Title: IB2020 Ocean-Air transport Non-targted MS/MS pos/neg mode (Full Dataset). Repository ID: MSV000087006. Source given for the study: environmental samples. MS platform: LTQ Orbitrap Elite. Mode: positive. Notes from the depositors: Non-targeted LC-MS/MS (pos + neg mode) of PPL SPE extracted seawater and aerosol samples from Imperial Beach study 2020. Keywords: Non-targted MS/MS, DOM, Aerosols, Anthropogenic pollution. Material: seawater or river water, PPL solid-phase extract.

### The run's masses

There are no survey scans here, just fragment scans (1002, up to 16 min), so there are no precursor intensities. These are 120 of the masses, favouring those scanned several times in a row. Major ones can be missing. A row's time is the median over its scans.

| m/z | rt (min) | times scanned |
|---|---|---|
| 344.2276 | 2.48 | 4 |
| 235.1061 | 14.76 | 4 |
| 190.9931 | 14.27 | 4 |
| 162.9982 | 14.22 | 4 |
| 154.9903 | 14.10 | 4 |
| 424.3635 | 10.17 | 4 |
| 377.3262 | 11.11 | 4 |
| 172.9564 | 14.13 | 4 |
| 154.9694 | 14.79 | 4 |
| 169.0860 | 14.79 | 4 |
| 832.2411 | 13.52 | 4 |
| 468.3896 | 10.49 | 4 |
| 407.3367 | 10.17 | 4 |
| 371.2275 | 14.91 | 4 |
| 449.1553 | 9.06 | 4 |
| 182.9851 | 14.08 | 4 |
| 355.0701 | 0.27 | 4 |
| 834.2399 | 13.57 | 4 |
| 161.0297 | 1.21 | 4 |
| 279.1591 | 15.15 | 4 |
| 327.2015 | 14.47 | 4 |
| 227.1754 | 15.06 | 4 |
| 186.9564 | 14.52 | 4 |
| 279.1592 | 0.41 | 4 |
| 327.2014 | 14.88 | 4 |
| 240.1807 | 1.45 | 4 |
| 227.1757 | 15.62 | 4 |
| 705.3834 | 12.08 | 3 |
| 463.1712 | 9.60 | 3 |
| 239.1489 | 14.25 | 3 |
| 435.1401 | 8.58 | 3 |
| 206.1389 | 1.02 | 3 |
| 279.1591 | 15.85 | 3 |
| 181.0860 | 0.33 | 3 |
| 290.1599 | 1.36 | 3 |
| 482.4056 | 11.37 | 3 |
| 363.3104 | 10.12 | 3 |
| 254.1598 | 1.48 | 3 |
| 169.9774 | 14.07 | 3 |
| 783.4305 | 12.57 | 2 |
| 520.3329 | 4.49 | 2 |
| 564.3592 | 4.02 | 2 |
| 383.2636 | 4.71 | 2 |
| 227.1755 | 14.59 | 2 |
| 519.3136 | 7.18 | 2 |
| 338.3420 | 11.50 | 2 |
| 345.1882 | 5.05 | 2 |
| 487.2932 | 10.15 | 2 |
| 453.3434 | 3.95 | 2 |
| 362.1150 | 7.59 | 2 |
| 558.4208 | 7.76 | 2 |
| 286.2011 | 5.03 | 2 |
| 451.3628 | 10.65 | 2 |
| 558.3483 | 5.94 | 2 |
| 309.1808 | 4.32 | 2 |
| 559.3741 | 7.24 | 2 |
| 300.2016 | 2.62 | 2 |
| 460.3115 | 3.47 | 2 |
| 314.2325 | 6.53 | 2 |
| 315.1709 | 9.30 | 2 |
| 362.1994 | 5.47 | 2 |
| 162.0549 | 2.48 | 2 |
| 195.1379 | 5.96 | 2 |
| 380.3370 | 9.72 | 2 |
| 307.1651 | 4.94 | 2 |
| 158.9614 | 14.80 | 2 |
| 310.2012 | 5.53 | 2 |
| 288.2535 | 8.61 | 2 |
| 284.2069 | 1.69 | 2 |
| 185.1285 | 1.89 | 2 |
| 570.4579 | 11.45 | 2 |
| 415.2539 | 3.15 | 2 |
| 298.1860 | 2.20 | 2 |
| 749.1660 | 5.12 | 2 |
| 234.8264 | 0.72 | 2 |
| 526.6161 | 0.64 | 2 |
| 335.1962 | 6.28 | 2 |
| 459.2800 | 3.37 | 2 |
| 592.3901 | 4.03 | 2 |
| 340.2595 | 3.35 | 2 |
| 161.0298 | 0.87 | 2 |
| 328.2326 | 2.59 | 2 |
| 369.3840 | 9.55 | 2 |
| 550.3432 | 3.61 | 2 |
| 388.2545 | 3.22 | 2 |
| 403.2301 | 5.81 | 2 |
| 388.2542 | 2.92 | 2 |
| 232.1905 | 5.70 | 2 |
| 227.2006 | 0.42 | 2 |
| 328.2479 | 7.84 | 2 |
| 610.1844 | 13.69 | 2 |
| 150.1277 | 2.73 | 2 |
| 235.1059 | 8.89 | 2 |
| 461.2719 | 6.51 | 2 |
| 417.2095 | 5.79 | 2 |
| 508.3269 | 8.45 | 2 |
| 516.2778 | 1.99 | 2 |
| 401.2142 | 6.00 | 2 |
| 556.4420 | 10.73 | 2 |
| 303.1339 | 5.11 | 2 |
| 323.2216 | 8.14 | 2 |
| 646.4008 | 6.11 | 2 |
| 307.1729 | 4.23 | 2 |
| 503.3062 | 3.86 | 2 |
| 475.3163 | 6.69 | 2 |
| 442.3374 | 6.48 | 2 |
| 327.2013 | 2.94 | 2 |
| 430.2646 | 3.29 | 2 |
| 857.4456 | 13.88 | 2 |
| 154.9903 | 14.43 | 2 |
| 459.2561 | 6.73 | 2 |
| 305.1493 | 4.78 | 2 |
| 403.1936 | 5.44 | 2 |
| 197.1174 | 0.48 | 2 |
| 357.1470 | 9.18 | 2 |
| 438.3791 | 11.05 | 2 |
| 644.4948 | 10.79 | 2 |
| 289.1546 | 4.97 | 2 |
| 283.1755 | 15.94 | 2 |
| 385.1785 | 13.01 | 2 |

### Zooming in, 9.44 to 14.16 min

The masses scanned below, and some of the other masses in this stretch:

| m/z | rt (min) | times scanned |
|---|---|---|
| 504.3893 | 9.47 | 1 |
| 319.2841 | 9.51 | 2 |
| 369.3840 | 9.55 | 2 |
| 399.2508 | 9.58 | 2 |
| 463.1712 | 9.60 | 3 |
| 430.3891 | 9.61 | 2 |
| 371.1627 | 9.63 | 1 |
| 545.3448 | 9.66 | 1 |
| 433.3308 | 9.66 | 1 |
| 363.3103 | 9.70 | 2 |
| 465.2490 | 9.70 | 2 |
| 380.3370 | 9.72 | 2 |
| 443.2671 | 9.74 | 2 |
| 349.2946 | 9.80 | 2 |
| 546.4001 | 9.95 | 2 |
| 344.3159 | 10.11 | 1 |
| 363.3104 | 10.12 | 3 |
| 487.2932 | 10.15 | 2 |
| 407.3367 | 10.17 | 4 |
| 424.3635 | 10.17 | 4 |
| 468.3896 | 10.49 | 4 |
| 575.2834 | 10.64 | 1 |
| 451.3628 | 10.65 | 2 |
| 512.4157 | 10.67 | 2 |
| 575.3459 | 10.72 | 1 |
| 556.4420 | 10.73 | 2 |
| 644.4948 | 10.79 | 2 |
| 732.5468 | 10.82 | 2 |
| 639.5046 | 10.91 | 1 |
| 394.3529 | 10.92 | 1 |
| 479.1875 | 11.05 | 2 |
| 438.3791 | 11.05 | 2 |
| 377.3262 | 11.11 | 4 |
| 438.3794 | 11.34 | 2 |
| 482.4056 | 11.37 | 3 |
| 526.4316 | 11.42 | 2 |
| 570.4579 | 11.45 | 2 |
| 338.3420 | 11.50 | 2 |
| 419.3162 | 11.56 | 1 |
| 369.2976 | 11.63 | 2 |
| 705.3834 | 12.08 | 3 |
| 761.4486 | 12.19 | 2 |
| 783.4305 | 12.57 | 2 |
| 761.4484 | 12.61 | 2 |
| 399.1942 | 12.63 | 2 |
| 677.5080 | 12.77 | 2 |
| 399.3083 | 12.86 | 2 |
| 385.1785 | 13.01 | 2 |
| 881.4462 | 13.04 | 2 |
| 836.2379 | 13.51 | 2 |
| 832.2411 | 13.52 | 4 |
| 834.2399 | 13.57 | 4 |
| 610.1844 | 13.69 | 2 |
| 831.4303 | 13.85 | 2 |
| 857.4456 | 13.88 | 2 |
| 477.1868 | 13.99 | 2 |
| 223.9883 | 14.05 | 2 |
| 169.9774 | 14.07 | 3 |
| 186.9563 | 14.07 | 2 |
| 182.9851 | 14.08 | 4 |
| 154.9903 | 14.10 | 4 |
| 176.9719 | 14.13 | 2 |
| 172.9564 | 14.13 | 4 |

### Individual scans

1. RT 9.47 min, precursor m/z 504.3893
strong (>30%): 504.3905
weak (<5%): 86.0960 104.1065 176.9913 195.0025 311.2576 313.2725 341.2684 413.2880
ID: Ion formula probably C27H54NO7+. This scan alone may not settle the call.
Peak assignments:
- 86.0960 C5H12N+
- 104.1065 C5H14NO+
- 311.2576 C19H35O3+
- 313.2725 C19H37O3+
- 341.2684 C20H37O4+
- 504.3905 precursor

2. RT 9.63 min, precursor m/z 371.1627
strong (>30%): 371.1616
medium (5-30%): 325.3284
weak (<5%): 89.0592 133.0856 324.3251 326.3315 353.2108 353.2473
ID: Small ions: 133.0856 C6H13O3+, 89.0592 C4H9O2+.

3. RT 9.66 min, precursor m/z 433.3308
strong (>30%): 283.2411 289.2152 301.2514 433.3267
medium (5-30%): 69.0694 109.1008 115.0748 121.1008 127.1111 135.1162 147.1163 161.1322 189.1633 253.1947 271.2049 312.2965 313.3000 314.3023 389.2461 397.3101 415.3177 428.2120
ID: Ion C27H45O4+, likely [M+H]+ of C27H44O4; structure open.
Peak assignments:
- 69.0694 C5H9+
- 109.1008 C8H13+
- 115.0748 C6H11O2+
- 121.1008 C9H13+
- 127.1111 C8H15O+
- 135.1162 C10H15+
- 147.1163 C11H15+
- 161.1322 C12H17+
- 189.1633 C14H21+
- 271.2049 C19H27O+
- 283.2411 C21H31+
- 289.2152 C19H29O2+
- 301.2514 C21H33O+
- 433.3267 precursor
Possible structures for C27H44O4 [M+H]+ (probability):
- 15% Gitogenin, CC1CCC2(OC1)OC1CC3C4CCC5CC(O)C(O)CC5(C)C4CCC3(C)C1C2C
- 5% CC1CCC2(OC1)OC1CC3C4CCC5C(O)C(O)CCC5(C)C4CCC3(C)C1C2C
- 4% 5beta-spirostan-1beta,3alpha-diol, CC1CCC2(OC1)OC1CC3C4CCC5CC(O)CC(O)C5(C)C4CCC3(C)C1C2C
- 4% Digalogenin, CC1CCC2(OC1)OC1C(O)C3C4CCC5CC(O)CCC5(C)C4CCC3(C)C1C2C
- 4% Rockogenin, CC1CCC2(OC1)OC1CC3C4CCC5CC(O)CCC5(C)C4CC(O)C3(C)C1C2C
- 68% not listed

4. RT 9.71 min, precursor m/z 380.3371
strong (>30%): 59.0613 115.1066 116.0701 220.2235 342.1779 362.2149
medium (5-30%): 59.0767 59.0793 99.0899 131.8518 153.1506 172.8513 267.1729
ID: Ion formula probably C20H46NO5+. This scan alone may not settle the call.

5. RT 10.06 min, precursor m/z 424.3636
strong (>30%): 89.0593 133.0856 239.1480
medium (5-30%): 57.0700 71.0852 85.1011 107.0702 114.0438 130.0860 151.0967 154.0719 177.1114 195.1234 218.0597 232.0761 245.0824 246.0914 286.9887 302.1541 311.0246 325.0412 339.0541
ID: Tentatively Laureth-5, CCCCCCCCCCCCOCCOCCOCCOCCOCCO or a related isomer (C22H46O6, [M+NH4]+). Likely class: Organooxygen compounds.
Peak assignments:
- 57.0700 C4H9+
- 71.0852 C5H11+
- 85.1011 C6H13+
- 107.0702 C4H11O3+
- 151.0967 C6H15O4+
- 239.1480 C10H23O6+
Possible structures for C22H46O6 [M+NH4]+ (probability):
- 48% Laureth-5, CCCCCCCCCCCCOCCOCCOCCOCCOCCO
- 52% not listed

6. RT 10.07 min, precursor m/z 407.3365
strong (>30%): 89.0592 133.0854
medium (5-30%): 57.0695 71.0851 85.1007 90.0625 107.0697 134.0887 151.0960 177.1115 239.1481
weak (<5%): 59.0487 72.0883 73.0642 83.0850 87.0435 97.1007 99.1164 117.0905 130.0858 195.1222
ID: Comes out with scan 5, and together they fit one molecule, C22H46O6, as [M+NH4]+ there and [M+H]+ here. [M+H]+ of Laureth-5 (C22H46O6); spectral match. C(COCCOCCO)OCCOCCOCCCCCCCCCCCC Chain isomers are possible. (Organic oxygen compounds / Organooxygen compounds).
Peak assignments:
- 57.0695 C4H9+
- 71.0851 C5H11+
- 73.0642 C4H9O+
- 83.0850 C6H11+
- 85.1007 C6H13+
- 87.0435 C4H7O2+
- 97.1007 C7H13+
- 99.1164 C7H15+
- 117.0905 C6H13O2+
- 151.0960 C6H15O4+
- 195.1222 C8H19O5+
- 239.1481 C10H23O6+

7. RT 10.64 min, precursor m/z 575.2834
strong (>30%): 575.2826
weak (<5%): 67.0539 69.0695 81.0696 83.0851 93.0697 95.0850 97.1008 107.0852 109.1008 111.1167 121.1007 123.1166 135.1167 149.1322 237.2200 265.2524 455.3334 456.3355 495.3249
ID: Precursor loses SO3 to 495.3249. Small ions: 149.1322 C11H17+, 135.1167 C10H15+, 123.1166 C9H15+, 121.1007 C9H13+, 111.1167 C8H15+, 109.1008 C8H13+, 107.0852 C8H11+, 97.1008 C7H13+, 95.0850 C7H11+, 93.0697 C7H9+, 83.0851 C6H11+, 81.0696 C6H9+, 69.0695 C5H9+, 67.0539 C5H7+.

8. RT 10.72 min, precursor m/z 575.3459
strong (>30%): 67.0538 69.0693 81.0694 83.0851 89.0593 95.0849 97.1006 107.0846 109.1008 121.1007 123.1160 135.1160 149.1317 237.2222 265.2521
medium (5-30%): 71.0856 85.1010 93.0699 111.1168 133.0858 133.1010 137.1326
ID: Ion formula probably C26H55O11S+. This spectrum alone may not be enough to confirm it.
Peak assignments:
- 67.0538 C5H7+
- 69.0693 C5H9+
- 71.0856 C5H11+
- 81.0694 C6H9+
- 83.0851 C6H11+
- 85.1010 C6H13+
- 89.0593 C4H9O2+
- 93.0699 C7H9+
- 95.0849 C7H11+
- 97.1006 C7H13+
- 107.0846 C8H11+
- 109.1008 C8H13+
- 111.1168 C8H15+
- 121.1007 C9H13+
- 123.1160 C9H15+
- 133.0858 C6H13O3+
- 133.1010 C10H13+
- 135.1160 C10H15+
- 137.1326 C10H17+
- 149.1317 C11H17+
- 265.2521 C18H33O+
Possible structures for C26H54O11S [M+H]+ (probability):
- 37% CCCCCCCCCCCCOCCOCCOCCOCCOCCOCCOCCOS(=O)(=O)O
- 63% not listed

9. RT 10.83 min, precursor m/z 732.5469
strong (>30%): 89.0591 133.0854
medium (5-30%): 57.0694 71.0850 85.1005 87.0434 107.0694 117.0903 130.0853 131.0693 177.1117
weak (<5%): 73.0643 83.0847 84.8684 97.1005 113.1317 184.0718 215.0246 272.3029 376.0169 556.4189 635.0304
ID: Tentatively CCCCCCCCCCCCOCCOCCOCCOCCOCCOCCOCCOCCOCCOCCOCCOCCO or a related isomer (C36H74O13, [M+NH4]+). Likely class: Organooxygen compounds.
Peak assignments:
- 57.0694 C4H9+
- 71.0850 C5H11+
- 73.0643 C4H9O+
- 85.1005 C6H13+
- 87.0434 C4H7O2+
- 89.0591 C4H9O2+
- 107.0694 C4H11O3+
- 113.1317 C8H17+
- 117.0903 C6H13O2+
- 131.0693 C6H11O3+
- 133.0854 C6H13O3+
- 177.1117 C8H17O4+
Possible structures for C36H74O13 [M+NH4]+ (probability):
- 37% CCCCCCCCCCCCOCCOCCOCCOCCOCCOCCOCCOCCOCCOCCOCCOCCO
- 63% not listed

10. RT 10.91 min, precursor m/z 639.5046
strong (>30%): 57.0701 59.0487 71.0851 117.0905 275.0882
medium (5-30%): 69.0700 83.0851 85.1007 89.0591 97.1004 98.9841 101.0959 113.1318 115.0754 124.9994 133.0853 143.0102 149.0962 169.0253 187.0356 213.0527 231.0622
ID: Ion formula probably C34H71O10+. This ion alone may not settle the call.
Peak assignments:
- 57.0701 C4H9+
- 59.0487 C3H7O+
- 69.0700 C5H9+
- 71.0851 C5H11+
- 83.0851 C6H11+
- 85.1007 C6H13+
- 97.1004 C7H13+
- 101.0959 C6H13O+
- 113.1318 C8H17+
- 115.0754 C6H11O2+
- 117.0905 C6H13O2+
- 149.0962 C10H13O+

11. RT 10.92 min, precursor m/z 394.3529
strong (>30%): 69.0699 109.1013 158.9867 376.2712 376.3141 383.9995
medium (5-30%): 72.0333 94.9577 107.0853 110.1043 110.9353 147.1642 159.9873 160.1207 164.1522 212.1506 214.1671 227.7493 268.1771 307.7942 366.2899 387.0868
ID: Ion formula probably C21H48NO5+. This ion alone may not settle the call.

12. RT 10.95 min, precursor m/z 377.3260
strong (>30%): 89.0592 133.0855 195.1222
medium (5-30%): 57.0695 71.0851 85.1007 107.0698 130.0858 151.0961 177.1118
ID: Tentatively 2-[2-[2-(2-tridecoxyethoxy)ethoxy]ethoxy]ethanol, CCCCCCCCCCCCCOCCOCCOCCOCCO or a related isomer (C21H44O5, [M+H]+). Likely class: Organooxygen compounds.
Peak assignments:
- 57.0695 C4H9+
- 71.0851 C5H11+
- 85.1007 C6H13+
- 107.0698 C4H11O3+
- 151.0961 C6H15O4+
- 195.1222 C8H19O5+

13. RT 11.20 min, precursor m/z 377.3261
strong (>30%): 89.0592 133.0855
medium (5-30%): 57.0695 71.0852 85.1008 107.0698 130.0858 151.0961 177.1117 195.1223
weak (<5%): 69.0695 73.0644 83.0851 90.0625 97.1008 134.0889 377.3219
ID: Tentatively 2-[2-[2-(2-tridecoxyethoxy)ethoxy]ethoxy]ethanol, CCCCCCCCCCCCCOCCOCCOCCOCCO or a related isomer (C21H44O5, [M+H]+). Likely class: Organooxygen compounds.
Peak assignments:
- 57.0695 C4H9+
- 71.0852 C5H11+
- 85.1008 C6H13+
- 107.0698 C4H11O3+
- 151.0961 C6H15O4+
- 195.1223 C8H19O5+
- 377.3219 precursor

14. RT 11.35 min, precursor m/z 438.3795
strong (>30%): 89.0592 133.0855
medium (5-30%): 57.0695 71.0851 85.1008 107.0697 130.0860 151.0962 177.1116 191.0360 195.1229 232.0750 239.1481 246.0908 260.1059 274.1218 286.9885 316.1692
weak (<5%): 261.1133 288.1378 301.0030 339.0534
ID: Ion formula probably C23H52NO6+. This scan alone may not settle the call.
Peak assignments:
- 57.0695 C4H9+
- 71.0851 C5H11+
- 85.1008 C6H13+
- 107.0697 C4H11O3+
- 151.0962 C6H15O4+
- 195.1229 C8H19O5+
- 239.1481 C10H23O6+
Possible structures for C23H48O6 [M+NH4]+ (probability):
- 24% 2-[2-[2-[2-(2-tridecoxyethoxy)ethoxy]ethoxy]ethoxy]ethanol, CCCCCCCCCCCCCOCCOCCOCCOCCOCCO
- 4% CCCCCCCCC(CCCC)OCCOCCOCCOCCOCCO
- 72% not listed

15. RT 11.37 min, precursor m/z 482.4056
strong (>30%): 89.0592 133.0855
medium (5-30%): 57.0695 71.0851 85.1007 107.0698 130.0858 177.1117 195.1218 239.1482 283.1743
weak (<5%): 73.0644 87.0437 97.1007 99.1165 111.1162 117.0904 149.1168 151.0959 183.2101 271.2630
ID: Ion C25H56NO7+, likely [M+NH4]+ of C25H52O7; structure open. Likely class: Organooxygen compounds.
Peak assignments:
- 57.0695 C4H9+
- 71.0851 C5H11+
- 85.1007 C6H13+
- 107.0698 C4H11O3+
- 117.0904 C6H13O2+
- 195.1218 C8H19O5+
- 239.1482 C10H23O6+
- 283.1743 C12H27O7+
Possible structures for C25H52O7 [M+NH4]+ (probability):
- 27% CCCCCCCCCCCCCOCCOCCOCCOCCOCCOCCO
- 8% CCCCCCCCCCCC(C)OCCOCCOCCOCCOCCOCCO (in silico)
- 65% not listed

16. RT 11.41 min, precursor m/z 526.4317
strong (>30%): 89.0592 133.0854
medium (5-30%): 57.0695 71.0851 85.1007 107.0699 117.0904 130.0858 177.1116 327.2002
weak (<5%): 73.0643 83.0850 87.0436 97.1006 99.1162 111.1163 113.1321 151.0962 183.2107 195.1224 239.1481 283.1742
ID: Tentatively CCCCCCCCCCCCCOCCOCCOCCOCCOCCOCCOCCO or a related isomer (C27H56O8, [M+NH4]+). Likely class: Organooxygen compounds.
Peak assignments:
- 57.0695 C4H9+
- 71.0851 C5H11+
- 73.0643 C4H9O+
- 85.1007 C6H13+
- 97.1006 C7H13+
- 107.0699 C4H11O3+
- 117.0904 C6H13O2+
- 283.1742 C12H27O7+
- 327.2002 C14H31O8+

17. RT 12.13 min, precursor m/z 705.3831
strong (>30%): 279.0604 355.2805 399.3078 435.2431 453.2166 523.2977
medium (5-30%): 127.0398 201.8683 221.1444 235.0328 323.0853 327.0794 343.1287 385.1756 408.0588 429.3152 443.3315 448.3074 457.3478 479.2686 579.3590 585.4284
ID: No annotation.

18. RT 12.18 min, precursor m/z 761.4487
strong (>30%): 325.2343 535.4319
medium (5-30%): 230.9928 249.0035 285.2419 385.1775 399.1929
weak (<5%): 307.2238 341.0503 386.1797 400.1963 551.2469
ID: A weak lead: SQDG 28:0, C37H70O12S, [M+Na]+.
Peak assignments:
- 230.9928 C6H8NaO6S+
- 249.0035 C6H10NaO7S+
- 285.2419 C17H33O3+
- 307.2238 C17H32NaO3+
- 325.2343 C17H34NaO4+
- 535.4319 C31H60NaO5+

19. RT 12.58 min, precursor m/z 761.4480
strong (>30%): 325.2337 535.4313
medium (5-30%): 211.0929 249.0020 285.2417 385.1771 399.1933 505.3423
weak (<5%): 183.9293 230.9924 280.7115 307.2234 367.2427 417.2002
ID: A weak lead: SQDG 28:0, C37H70O12S, [M+Na]+.
Peak assignments:
- 211.0929 C9H16NaO4+
- 285.2417 C17H33O3+
- 307.2234 C17H32NaO3+
- 325.2337 C17H34NaO4+
- 535.4313 C31H60NaO5+

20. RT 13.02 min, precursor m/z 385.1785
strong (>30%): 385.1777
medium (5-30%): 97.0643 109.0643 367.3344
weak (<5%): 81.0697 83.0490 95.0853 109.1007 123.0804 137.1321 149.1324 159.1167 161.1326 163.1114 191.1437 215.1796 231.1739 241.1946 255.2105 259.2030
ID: Small ions: 159.1167 C12H15+, 149.1324 C11H17+, 123.0804 C8H11O+, 109.1007 C8H13+, 109.0643 C7H9O+, 97.0643 C6H9O+, 95.0853 C7H11+, 83.0490 C5H7O+, 81.0697 C6H9+.

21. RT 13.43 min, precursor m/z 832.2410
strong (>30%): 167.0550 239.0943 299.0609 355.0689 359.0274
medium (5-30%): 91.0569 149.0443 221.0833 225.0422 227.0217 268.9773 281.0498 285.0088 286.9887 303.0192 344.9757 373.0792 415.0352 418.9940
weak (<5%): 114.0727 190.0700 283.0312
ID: Likely siloxane background ion.

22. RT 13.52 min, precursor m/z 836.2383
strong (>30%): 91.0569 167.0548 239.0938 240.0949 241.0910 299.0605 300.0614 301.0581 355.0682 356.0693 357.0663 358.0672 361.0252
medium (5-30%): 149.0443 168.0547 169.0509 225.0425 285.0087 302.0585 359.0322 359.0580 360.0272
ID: Small ions: 168.0547 C10H6N3+, 149.0443 C5H9O5+.

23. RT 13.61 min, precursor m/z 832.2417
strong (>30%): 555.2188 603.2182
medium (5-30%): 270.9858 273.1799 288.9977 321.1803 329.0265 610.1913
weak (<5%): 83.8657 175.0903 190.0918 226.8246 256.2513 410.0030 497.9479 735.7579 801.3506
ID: Likely siloxane background ion. This scan alone may not settle the call.

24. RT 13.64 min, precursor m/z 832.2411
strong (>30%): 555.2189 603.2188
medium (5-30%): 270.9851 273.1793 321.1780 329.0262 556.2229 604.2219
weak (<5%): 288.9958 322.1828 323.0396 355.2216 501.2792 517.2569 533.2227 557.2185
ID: Likely siloxane background ion. This scan alone may not settle the call.

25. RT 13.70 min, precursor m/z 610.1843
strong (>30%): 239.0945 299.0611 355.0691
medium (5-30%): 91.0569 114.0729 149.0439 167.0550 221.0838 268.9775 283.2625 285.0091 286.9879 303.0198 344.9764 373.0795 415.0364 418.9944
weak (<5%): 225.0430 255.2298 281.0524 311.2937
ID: Likely siloxane background ion.

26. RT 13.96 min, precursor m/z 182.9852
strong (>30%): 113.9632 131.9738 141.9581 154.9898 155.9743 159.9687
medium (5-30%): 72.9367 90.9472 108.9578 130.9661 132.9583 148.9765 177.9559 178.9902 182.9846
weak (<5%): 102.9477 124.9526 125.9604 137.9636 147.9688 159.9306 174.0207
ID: Likely inorganic or metal-containing ion.

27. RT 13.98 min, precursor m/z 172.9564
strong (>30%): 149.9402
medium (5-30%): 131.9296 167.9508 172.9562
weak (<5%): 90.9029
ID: Likely inorganic or metal-containing ion.

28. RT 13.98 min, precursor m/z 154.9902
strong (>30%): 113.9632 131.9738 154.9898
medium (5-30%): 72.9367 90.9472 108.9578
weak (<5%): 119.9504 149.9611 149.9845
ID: Likely inorganic or metal-containing ion.

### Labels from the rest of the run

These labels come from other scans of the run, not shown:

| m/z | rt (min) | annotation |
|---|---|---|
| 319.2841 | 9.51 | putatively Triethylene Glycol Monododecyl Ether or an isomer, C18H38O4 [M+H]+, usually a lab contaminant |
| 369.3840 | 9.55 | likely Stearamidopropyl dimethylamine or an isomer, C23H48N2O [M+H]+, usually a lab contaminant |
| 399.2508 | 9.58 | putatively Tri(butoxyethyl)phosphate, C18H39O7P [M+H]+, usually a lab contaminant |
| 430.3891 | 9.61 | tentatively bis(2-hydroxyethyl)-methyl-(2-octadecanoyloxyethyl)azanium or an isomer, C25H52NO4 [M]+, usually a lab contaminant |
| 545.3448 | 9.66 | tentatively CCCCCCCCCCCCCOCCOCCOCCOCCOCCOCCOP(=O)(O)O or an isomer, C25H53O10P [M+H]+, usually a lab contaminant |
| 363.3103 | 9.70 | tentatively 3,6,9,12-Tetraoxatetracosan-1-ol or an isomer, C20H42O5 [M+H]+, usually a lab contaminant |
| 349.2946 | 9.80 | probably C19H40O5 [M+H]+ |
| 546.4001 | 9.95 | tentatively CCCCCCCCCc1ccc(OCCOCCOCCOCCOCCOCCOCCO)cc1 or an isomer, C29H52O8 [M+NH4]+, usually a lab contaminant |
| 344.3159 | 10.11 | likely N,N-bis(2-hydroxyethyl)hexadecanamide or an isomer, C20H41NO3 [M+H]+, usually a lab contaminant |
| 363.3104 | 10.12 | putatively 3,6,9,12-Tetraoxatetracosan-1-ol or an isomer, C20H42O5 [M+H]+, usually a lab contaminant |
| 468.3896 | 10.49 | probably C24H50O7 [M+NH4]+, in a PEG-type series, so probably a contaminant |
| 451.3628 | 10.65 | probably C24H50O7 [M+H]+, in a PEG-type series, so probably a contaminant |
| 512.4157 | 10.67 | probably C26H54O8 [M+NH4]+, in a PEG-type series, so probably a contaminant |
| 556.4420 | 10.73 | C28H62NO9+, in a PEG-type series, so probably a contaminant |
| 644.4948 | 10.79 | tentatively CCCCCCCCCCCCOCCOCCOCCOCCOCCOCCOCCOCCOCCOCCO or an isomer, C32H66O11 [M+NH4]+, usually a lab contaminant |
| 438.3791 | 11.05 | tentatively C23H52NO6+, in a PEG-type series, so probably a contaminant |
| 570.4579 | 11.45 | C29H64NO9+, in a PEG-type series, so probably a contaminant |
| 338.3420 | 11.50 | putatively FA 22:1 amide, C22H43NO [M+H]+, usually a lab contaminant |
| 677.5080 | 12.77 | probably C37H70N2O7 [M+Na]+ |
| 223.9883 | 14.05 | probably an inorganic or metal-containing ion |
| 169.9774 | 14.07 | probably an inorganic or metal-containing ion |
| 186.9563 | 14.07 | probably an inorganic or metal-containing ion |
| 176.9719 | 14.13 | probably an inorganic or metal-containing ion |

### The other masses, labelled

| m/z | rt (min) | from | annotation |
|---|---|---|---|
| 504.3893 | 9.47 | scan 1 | tentatively C27H54NO7+ |
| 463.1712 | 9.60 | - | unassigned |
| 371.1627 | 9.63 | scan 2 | unassigned |
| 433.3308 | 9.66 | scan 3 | probably C27H44O4 [M+H]+ |
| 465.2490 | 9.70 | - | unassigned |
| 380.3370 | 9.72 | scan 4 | tentatively C20H46NO5+, in a PEG-type series, so probably a contaminant |
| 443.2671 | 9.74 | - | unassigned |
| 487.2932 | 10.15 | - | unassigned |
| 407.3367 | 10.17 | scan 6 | putatively Laureth-5 or an isomer, C22H46O6 [M+H]+, usually a lab contaminant |
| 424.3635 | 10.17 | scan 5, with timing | probably [M+NH4]+ of the molecule that gives 407.3367 (putatively Laureth-5 or an isomer), usually a lab contaminant |
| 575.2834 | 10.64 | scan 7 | unassigned |
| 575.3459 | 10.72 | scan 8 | tentatively C26H55O11S+ |
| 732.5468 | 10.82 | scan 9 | tentatively CCCCCCCCCCCCOCCOCCOCCOCCOCCOCCOCCOCCOCCOCCOCCOCCO or an isomer, C36H74O13 [M+NH4]+, usually a lab contaminant |
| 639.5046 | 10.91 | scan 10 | tentatively C34H71O10+ |
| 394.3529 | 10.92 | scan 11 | tentatively C21H48NO5+, in a PEG-type series, so probably a contaminant |
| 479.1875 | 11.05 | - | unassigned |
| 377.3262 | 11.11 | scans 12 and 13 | tentatively 2-[2-[2-(2-tridecoxyethoxy)ethoxy]ethoxy]ethanol or an isomer, C21H44O5 [M+H]+, usually a lab contaminant |
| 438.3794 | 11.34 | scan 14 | tentatively C23H52NO6+, in a PEG-type series, so probably a contaminant |
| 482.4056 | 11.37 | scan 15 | probably C25H52O7 [M+NH4]+, in a PEG-type series, so probably a contaminant |
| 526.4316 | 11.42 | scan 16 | tentatively CCCCCCCCCCCCCOCCOCCOCCOCCOCCOCCOCCO or an isomer, C27H56O8 [M+NH4]+, usually a lab contaminant |
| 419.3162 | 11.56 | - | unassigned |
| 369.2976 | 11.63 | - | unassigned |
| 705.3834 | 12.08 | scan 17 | unassigned |
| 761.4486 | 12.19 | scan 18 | tentatively SQDG 28:0, C37H70O12S [M+Na]+ |
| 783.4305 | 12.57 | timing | probably [M+2Na-H]+ of the molecule that gives 761.4484 (tentatively SQDG 28:0) |
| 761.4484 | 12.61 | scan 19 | tentatively SQDG 28:0, C37H70O12S [M+Na]+ |
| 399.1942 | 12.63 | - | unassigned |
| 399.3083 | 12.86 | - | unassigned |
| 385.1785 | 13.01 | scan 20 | unassigned |
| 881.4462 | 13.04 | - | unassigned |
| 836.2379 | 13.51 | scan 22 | unassigned |
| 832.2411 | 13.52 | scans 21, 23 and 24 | probably a siloxane background ion |
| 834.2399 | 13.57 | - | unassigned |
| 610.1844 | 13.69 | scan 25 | probably a siloxane background ion |
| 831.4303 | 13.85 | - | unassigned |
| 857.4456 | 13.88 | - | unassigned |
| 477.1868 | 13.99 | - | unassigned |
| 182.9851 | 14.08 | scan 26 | probably an inorganic or metal-containing ion |
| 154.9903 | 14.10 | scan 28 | probably an inorganic or metal-containing ion |
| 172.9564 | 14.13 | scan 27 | probably an inorganic or metal-containing ion |

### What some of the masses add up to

- At 10.17 min, 2 masses probably come from one molecule, putatively Laureth-5 or an isomer (C22H46O6), usually a lab contaminant: 407.3367 [M+H]+ and 424.3635 [M+NH4]+.
- At 12.61 min, 2 masses probably come from one molecule, tentatively SQDG 28:0 (C37H70O12S): 761.4484 [M+Na]+ and 783.4305 [M+2Na-H]+.